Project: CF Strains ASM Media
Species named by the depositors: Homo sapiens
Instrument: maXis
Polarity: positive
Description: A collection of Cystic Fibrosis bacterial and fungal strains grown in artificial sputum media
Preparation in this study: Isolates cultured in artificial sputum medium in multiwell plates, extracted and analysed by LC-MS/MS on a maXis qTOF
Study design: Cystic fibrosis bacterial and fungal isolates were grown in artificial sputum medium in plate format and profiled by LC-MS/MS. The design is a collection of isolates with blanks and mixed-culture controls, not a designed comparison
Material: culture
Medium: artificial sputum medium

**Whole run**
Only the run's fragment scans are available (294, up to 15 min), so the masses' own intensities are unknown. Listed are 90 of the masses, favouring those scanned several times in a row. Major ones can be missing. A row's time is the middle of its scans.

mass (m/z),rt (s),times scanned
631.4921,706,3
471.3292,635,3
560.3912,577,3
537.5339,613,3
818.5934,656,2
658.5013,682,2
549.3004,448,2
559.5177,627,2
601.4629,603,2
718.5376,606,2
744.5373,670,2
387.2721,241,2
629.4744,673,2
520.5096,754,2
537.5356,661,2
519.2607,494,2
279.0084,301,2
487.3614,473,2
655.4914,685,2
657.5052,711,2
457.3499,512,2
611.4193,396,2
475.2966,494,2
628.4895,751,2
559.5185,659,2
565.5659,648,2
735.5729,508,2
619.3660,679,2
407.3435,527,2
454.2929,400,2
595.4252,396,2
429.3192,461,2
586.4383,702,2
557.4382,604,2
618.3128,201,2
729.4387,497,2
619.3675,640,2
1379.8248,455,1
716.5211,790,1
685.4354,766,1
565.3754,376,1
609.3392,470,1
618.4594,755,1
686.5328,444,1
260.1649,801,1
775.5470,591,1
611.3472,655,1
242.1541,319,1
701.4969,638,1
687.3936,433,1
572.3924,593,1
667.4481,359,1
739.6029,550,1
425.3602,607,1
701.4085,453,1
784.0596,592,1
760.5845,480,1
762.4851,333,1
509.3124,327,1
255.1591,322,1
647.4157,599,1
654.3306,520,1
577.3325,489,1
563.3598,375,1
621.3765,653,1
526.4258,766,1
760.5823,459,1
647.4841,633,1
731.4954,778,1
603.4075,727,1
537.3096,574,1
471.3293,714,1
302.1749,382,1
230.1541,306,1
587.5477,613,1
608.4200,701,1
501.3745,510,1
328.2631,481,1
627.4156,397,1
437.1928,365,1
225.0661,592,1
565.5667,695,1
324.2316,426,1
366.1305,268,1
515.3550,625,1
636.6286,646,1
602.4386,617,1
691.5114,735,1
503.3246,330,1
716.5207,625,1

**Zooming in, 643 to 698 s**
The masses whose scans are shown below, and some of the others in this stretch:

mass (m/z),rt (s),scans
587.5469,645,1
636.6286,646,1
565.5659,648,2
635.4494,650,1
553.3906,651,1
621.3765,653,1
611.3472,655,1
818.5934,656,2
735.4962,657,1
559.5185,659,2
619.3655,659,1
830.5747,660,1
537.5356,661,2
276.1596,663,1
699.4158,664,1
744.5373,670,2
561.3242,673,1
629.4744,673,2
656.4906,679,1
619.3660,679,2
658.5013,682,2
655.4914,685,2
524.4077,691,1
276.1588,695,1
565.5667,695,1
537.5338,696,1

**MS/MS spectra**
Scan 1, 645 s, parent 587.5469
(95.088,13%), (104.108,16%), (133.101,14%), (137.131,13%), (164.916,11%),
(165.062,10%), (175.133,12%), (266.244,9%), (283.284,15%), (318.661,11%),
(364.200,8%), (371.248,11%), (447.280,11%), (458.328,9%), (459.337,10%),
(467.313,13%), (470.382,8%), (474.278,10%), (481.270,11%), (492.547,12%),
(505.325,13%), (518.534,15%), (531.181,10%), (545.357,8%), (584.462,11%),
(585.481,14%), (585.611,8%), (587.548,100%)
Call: Best ion formula, uncertain: C36H72N2NaO2+. This ion alone may not settle the call.

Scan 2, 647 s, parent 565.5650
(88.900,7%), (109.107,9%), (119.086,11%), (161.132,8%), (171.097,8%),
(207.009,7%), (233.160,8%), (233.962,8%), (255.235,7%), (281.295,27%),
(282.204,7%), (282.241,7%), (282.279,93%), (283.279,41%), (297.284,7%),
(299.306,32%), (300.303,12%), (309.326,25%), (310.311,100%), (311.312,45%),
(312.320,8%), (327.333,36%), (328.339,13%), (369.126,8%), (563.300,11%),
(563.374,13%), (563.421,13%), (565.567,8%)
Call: C36H73N2O2+; most likely C36H72N2O2 as [M+H]+. No structure assigned. Estimated probability 0.91.
Candidates for C36H72N2O2 [M+H]+, with the chance of each: 0.51 N-[2-(hexadecanoylamino)ethyl]octadecanamide, CCCCCCCCCCCCCCCCCC(=O)NCCNC(=O)CCCCCCCCCCCCCCC | 0.49 other
Peak assignments: m/z 119.086 C9H11+ | m/z 161.132 C12H17+ | m/z 281.295 C18H37N2+ | m/z 282.241 C17H32NO2+ | m/z 282.279 C18H36NO+ | m/z 299.306 C18H39N2O+ | m/z 309.326 C20H41N2+ | m/z 310.311 C20H40NO+ | m/z 565.567 C36H73N2O2+ precursor

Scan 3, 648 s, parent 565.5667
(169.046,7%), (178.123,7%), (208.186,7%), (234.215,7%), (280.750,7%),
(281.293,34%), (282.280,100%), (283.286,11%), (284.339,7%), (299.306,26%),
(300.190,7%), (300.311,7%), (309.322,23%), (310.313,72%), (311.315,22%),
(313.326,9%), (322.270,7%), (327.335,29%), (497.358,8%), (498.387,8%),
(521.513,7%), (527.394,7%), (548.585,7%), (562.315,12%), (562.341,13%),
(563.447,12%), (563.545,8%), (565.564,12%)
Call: Likely N-[2-(hexadecanoylamino)ethyl]octadecanamide, CCCCCCCCCCCCCCCCCC(=O)NCCNC(=O)CCCCCCCCCCCCCCC or a close isomer (C36H72N2O2, [M+H]+). A better scan would help confirm this. Estimated probability 0.74.
Peak assignments: m/z 178.123 C11H16NO+ | m/z 281.293 C18H37N2+ | m/z 282.280 C18H36NO+ | m/z 299.306 C18H39N2O+ | m/z 310.313 C20H40NO+ | m/z 327.335 C20H43N2O+ | m/z 565.564 C36H73N2O2+ precursor

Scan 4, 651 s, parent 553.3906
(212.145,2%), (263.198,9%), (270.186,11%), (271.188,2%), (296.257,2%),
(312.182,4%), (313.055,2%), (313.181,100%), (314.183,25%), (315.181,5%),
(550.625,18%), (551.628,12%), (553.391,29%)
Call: Best ion formula, uncertain: C30H58NaO5S+. A better scan would help confirm this. Estimated probability 0.69.
Candidates for C30H58O5S [M+Na]+, with the chance of each: 0.24 Didodecyl 3,3'-sulphinylbispropionate, CCCCCCCCCCCCOC(=O)CC[S+]([O-])CCC(=O)OCCCCCCCCCCCC | 0.76 other
Peak assignments: m/z 263.198 C15H28NaO2+ | m/z 553.391 C30H58NaO5S+ precursor

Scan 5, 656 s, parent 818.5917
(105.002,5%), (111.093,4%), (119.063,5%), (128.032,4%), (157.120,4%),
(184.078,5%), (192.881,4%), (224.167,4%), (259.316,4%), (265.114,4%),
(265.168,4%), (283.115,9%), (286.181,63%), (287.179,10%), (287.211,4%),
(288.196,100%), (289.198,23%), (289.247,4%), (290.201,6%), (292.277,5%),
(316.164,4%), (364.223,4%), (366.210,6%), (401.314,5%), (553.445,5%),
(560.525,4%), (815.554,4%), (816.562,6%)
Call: Best ion formula, uncertain: C44H85NO10P+. Estimated probability 0.58.
Peak assignments: m/z 286.181 C18H24NO2+ | m/z 288.196 C18H26NO2+ | m/z 553.445 C33H61O6+

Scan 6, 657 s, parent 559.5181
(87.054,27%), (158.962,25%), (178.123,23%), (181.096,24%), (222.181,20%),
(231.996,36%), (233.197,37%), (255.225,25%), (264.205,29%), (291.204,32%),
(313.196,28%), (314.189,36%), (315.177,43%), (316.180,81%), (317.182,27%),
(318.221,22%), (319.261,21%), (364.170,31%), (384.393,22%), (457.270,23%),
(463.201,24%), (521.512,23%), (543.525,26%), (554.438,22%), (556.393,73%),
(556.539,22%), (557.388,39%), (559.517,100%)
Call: Best ion formula, uncertain: C34H68N2NaO2+. This ion alone may not settle the call. Much of the strong signal is not assigned to this ion.

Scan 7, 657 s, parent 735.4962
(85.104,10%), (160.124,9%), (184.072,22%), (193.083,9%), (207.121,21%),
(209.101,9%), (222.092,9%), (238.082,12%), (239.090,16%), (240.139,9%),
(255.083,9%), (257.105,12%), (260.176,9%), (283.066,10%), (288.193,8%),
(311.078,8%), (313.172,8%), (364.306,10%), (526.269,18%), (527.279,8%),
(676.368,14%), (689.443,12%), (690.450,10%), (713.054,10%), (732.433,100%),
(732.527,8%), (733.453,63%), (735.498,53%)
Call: Best ion formula, uncertain: C40H73NaO8P+. This ion alone may not settle the call.

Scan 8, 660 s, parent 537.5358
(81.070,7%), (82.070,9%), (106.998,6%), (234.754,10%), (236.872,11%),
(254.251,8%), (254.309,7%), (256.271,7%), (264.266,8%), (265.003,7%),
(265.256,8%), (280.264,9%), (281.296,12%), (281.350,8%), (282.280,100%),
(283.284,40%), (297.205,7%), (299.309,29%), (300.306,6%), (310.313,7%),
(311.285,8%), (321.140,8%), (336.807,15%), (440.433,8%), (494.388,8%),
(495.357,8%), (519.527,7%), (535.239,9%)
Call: C34H69N2O2+; most likely C34H68N2O2 as [M+H]+. No structure assigned. Estimated probability 0.79.
Candidates for C34H68N2O2 [M+H]+, with the chance of each: 0.20 N-[2-(hexadecanoylamino)ethyl]hexadecanamide, CCCCCCCCCCCCCCCC(=O)NCCNC(=O)CCCCCCCCCCCCCCC | 0.04 2-hexyl-N-[2-(2-hexyldecanoylamino)ethyl]decanamide, CCCCCCCCC(CCCCCC)C(=O)NCCNC(=O)C(CCCCCC)CCCCCCCC | 0.76 other
Peak assignments: m/z 81.070 C6H9+ | m/z 280.264 C18H34NO+ | m/z 281.296 C18H37N2+ | m/z 282.280 C18H36NO+ | m/z 519.527 C34H67N2O+ (H2O lost)

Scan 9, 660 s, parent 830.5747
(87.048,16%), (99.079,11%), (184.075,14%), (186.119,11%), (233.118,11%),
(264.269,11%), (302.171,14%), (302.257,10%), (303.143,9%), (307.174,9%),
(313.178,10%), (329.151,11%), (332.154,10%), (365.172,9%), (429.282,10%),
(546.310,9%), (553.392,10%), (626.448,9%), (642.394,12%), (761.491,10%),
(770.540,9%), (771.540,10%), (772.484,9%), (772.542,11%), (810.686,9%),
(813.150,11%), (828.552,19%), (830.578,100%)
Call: Lipid: PC 40:8 (C48H80NO8P, [M+H]+).
Peak assignments: m/z 99.079 C6H11O+ | m/z 184.075 C12H10NO+ | m/z 233.118 C14H17O3+ | m/z 264.269 C18H34N+ | m/z 302.171 C11H29NO6P+ | m/z 329.151 C16H26O5P+ | m/z 553.392 C35H53O5+ | m/z 642.394 C37H57NO6P+ | m/z 830.578 C48H81NO8P+ precursor

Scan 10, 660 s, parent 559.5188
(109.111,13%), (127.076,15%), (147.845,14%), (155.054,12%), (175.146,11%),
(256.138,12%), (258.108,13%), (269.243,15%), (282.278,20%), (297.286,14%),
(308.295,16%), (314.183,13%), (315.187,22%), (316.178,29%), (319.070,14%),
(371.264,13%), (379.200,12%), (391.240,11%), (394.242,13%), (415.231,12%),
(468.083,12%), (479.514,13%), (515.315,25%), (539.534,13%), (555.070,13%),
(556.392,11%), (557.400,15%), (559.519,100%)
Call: Appears at about the same time as scan 8, and the two masses fit one molecule, C34H68N2O2, as [M+H]+ there and [M+Na]+ here. That would make the ion C34H68N2NaO2+.

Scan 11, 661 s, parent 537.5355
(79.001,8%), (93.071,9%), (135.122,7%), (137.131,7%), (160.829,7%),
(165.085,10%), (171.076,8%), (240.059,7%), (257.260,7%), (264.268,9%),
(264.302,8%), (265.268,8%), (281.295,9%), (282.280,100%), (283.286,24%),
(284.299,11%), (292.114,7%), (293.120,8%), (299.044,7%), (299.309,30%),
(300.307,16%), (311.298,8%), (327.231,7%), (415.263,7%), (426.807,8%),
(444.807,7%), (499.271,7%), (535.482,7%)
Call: Best ion formula, uncertain: C34H69N2O2+. Estimated probability 0.66. Class: Fatty Acyls.
Candidates for C34H68N2O2 [M+H]+, with the chance of each: 0.20 N-[2-(hexadecanoylamino)ethyl]hexadecanamide, CCCCCCCCCCCCCCCC(=O)NCCNC(=O)CCCCCCCCCCCCCCC | 0.03 2-hexyl-N-[2-(2-hexyldecanoylamino)ethyl]decanamide, CCCCCCCCC(CCCCCC)C(=O)NCCNC(=O)C(CCCCCC)CCCCCCCC | 0.77 other
Peak assignments: m/z 93.071 C7H9+ | m/z 257.260 C15H33N2O+ | m/z 264.268 C18H34N+ | m/z 281.295 C18H37N2+ | m/z 282.280 C18H36NO+

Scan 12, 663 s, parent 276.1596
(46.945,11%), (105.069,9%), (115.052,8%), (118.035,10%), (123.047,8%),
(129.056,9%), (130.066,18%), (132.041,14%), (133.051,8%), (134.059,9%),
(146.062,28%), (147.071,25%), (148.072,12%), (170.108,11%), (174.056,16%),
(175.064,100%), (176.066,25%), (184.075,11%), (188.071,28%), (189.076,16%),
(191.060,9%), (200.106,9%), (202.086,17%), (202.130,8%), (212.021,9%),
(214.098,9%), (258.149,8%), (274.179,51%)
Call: C16H22NO3+; most likely C16H21NO3 as [M+H]+. No structure assigned.

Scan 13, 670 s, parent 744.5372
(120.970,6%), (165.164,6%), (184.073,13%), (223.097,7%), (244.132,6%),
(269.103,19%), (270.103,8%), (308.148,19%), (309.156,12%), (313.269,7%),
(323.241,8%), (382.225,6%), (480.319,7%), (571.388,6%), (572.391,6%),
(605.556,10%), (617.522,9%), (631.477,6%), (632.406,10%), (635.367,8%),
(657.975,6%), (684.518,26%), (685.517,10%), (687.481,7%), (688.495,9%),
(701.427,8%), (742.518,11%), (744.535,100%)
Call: Losses from the precursor: C2H4O2 to 684.518. Low-mass fragments fit 165.164 C12H21+. No confident formula. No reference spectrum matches.

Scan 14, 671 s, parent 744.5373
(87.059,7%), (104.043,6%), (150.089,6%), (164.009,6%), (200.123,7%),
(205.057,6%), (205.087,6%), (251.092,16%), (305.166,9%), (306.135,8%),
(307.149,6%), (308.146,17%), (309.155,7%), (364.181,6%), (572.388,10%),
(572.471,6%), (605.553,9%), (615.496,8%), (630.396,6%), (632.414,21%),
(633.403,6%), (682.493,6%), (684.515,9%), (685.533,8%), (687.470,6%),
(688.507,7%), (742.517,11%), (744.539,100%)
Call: Losses from the precursor: C2H4O2 to 684.515, C5H7NO3 to 615.496. No confident formula. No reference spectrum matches.

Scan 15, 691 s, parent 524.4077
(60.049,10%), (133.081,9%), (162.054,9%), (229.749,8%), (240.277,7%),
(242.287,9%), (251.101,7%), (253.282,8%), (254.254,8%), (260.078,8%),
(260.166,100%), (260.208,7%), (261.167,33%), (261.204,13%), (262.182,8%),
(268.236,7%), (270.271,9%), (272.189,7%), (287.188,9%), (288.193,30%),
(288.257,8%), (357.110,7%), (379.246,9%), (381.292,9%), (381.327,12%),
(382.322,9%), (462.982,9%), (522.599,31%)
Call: Best ion formula, uncertain: C34H54NO3+. A better scan would help confirm this. Estimated probability 0.79.
Peak assignments: m/z 162.054 C9H8NO2+ | m/z 260.166 C16H22NO2+ | m/z 262.182 C16H24NO2+ | m/z 288.193 C18H26NO2+

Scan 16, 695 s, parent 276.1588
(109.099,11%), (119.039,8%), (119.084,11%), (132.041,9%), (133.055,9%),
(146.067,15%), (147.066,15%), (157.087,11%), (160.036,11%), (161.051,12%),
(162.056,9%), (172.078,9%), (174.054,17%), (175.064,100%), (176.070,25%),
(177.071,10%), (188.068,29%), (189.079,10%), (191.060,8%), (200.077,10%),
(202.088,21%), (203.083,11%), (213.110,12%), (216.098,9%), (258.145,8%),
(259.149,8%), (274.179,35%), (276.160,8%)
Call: C16H22NO3+; most likely C16H21NO3 as [M+H]+. No structure assigned.

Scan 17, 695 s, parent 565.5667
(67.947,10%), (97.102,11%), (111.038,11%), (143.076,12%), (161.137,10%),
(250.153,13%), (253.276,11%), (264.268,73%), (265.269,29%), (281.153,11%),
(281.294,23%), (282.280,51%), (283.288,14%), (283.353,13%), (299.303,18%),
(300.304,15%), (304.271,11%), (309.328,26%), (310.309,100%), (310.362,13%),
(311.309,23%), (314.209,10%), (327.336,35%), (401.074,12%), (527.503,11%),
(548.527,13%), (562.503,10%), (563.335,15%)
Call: [M+H]+ of C36H72N2O2; a weak lead is N-[2-(hexadecanoylamino)ethyl]octadecanamide, CCCCCCCCCCCCCCCCCC(=O)NCCNC(=O)CCCCCCCCCCCCCCC or something close to it. Estimated probability 0.60.
Peak assignments: m/z 97.102 C7H13+ | m/z 264.268 C18H34N+ | m/z 281.294 C18H37N2+ | m/z 282.280 C18H36NO+ | m/z 299.303 C18H39N2O+ | m/z 309.328 C20H41N2+ | m/z 310.309 C20H40NO+ | m/z 327.336 C20H43N2O+

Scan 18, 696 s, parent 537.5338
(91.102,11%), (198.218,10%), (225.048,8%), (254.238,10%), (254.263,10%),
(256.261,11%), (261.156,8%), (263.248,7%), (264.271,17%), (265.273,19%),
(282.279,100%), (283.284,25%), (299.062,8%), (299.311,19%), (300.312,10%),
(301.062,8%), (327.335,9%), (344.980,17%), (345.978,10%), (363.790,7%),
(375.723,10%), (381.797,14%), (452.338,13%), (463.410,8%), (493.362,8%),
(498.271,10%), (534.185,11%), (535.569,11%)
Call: Best ion formula, uncertain: C34H69N2O2+. Much of the strong signal is not assigned to this ion.

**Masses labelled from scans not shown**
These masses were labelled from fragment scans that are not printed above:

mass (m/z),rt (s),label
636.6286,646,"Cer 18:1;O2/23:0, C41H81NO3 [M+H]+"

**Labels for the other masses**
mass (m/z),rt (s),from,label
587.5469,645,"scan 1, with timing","probably [M+Na]+ of the molecule that gives 565.5659 (likely N-[2-(hexadecanoylamino)ethyl]octadecanamide or an isomer), usually a lab contaminant"
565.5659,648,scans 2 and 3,"likely N-[2-(hexadecanoylamino)ethyl]octadecanamide or an isomer, C36H72N2O2 [M+H]+, usually a lab contaminant"
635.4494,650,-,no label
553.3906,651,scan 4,tentatively C30H58NaO5S+
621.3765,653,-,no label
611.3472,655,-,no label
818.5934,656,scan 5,tentatively C44H85NO10P+
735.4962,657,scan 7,tentatively C40H73NaO8P+
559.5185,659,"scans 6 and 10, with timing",probably [M+Na]+ of the molecule that gives 537.5356 (C34H68N2O2)
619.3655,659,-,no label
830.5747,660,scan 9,"PC 40:8, C48H80NO8P [M+H]+"
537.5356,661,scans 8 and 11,probably C34H68N2O2 [M+H]+
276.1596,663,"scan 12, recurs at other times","probably C16H21NO3 [M+H]+ (perhaps background, or a peak's tail)"
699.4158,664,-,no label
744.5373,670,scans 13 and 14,no label
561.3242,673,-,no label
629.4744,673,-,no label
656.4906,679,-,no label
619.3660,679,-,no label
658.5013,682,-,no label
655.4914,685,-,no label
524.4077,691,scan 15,tentatively C34H54NO3+
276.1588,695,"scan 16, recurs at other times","probably C16H21NO3 [M+H]+ (perhaps background, or a peak's tail)"
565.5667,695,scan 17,"tentatively N-[2-(hexadecanoylamino)ethyl]octadecanamide or an isomer, C36H72N2O2 [M+H]+, usually a lab contaminant"
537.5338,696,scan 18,tentatively C34H69N2O2+ (the spectrum may be mixed)

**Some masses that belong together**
- At 648 s, 2 masses probably come from one molecule, likely N-[2-(hexadecanoylamino)ethyl]octadecanamide or an isomer (C36H72N2O2), usually a lab contaminant: 565.5659 [M+H]+ and 587.5469 [M+Na]+.
- At 661 s, 2 masses probably come from one molecule, C34H68N2O2: 537.5356 [M+H]+ and 559.5185 [M+Na]+.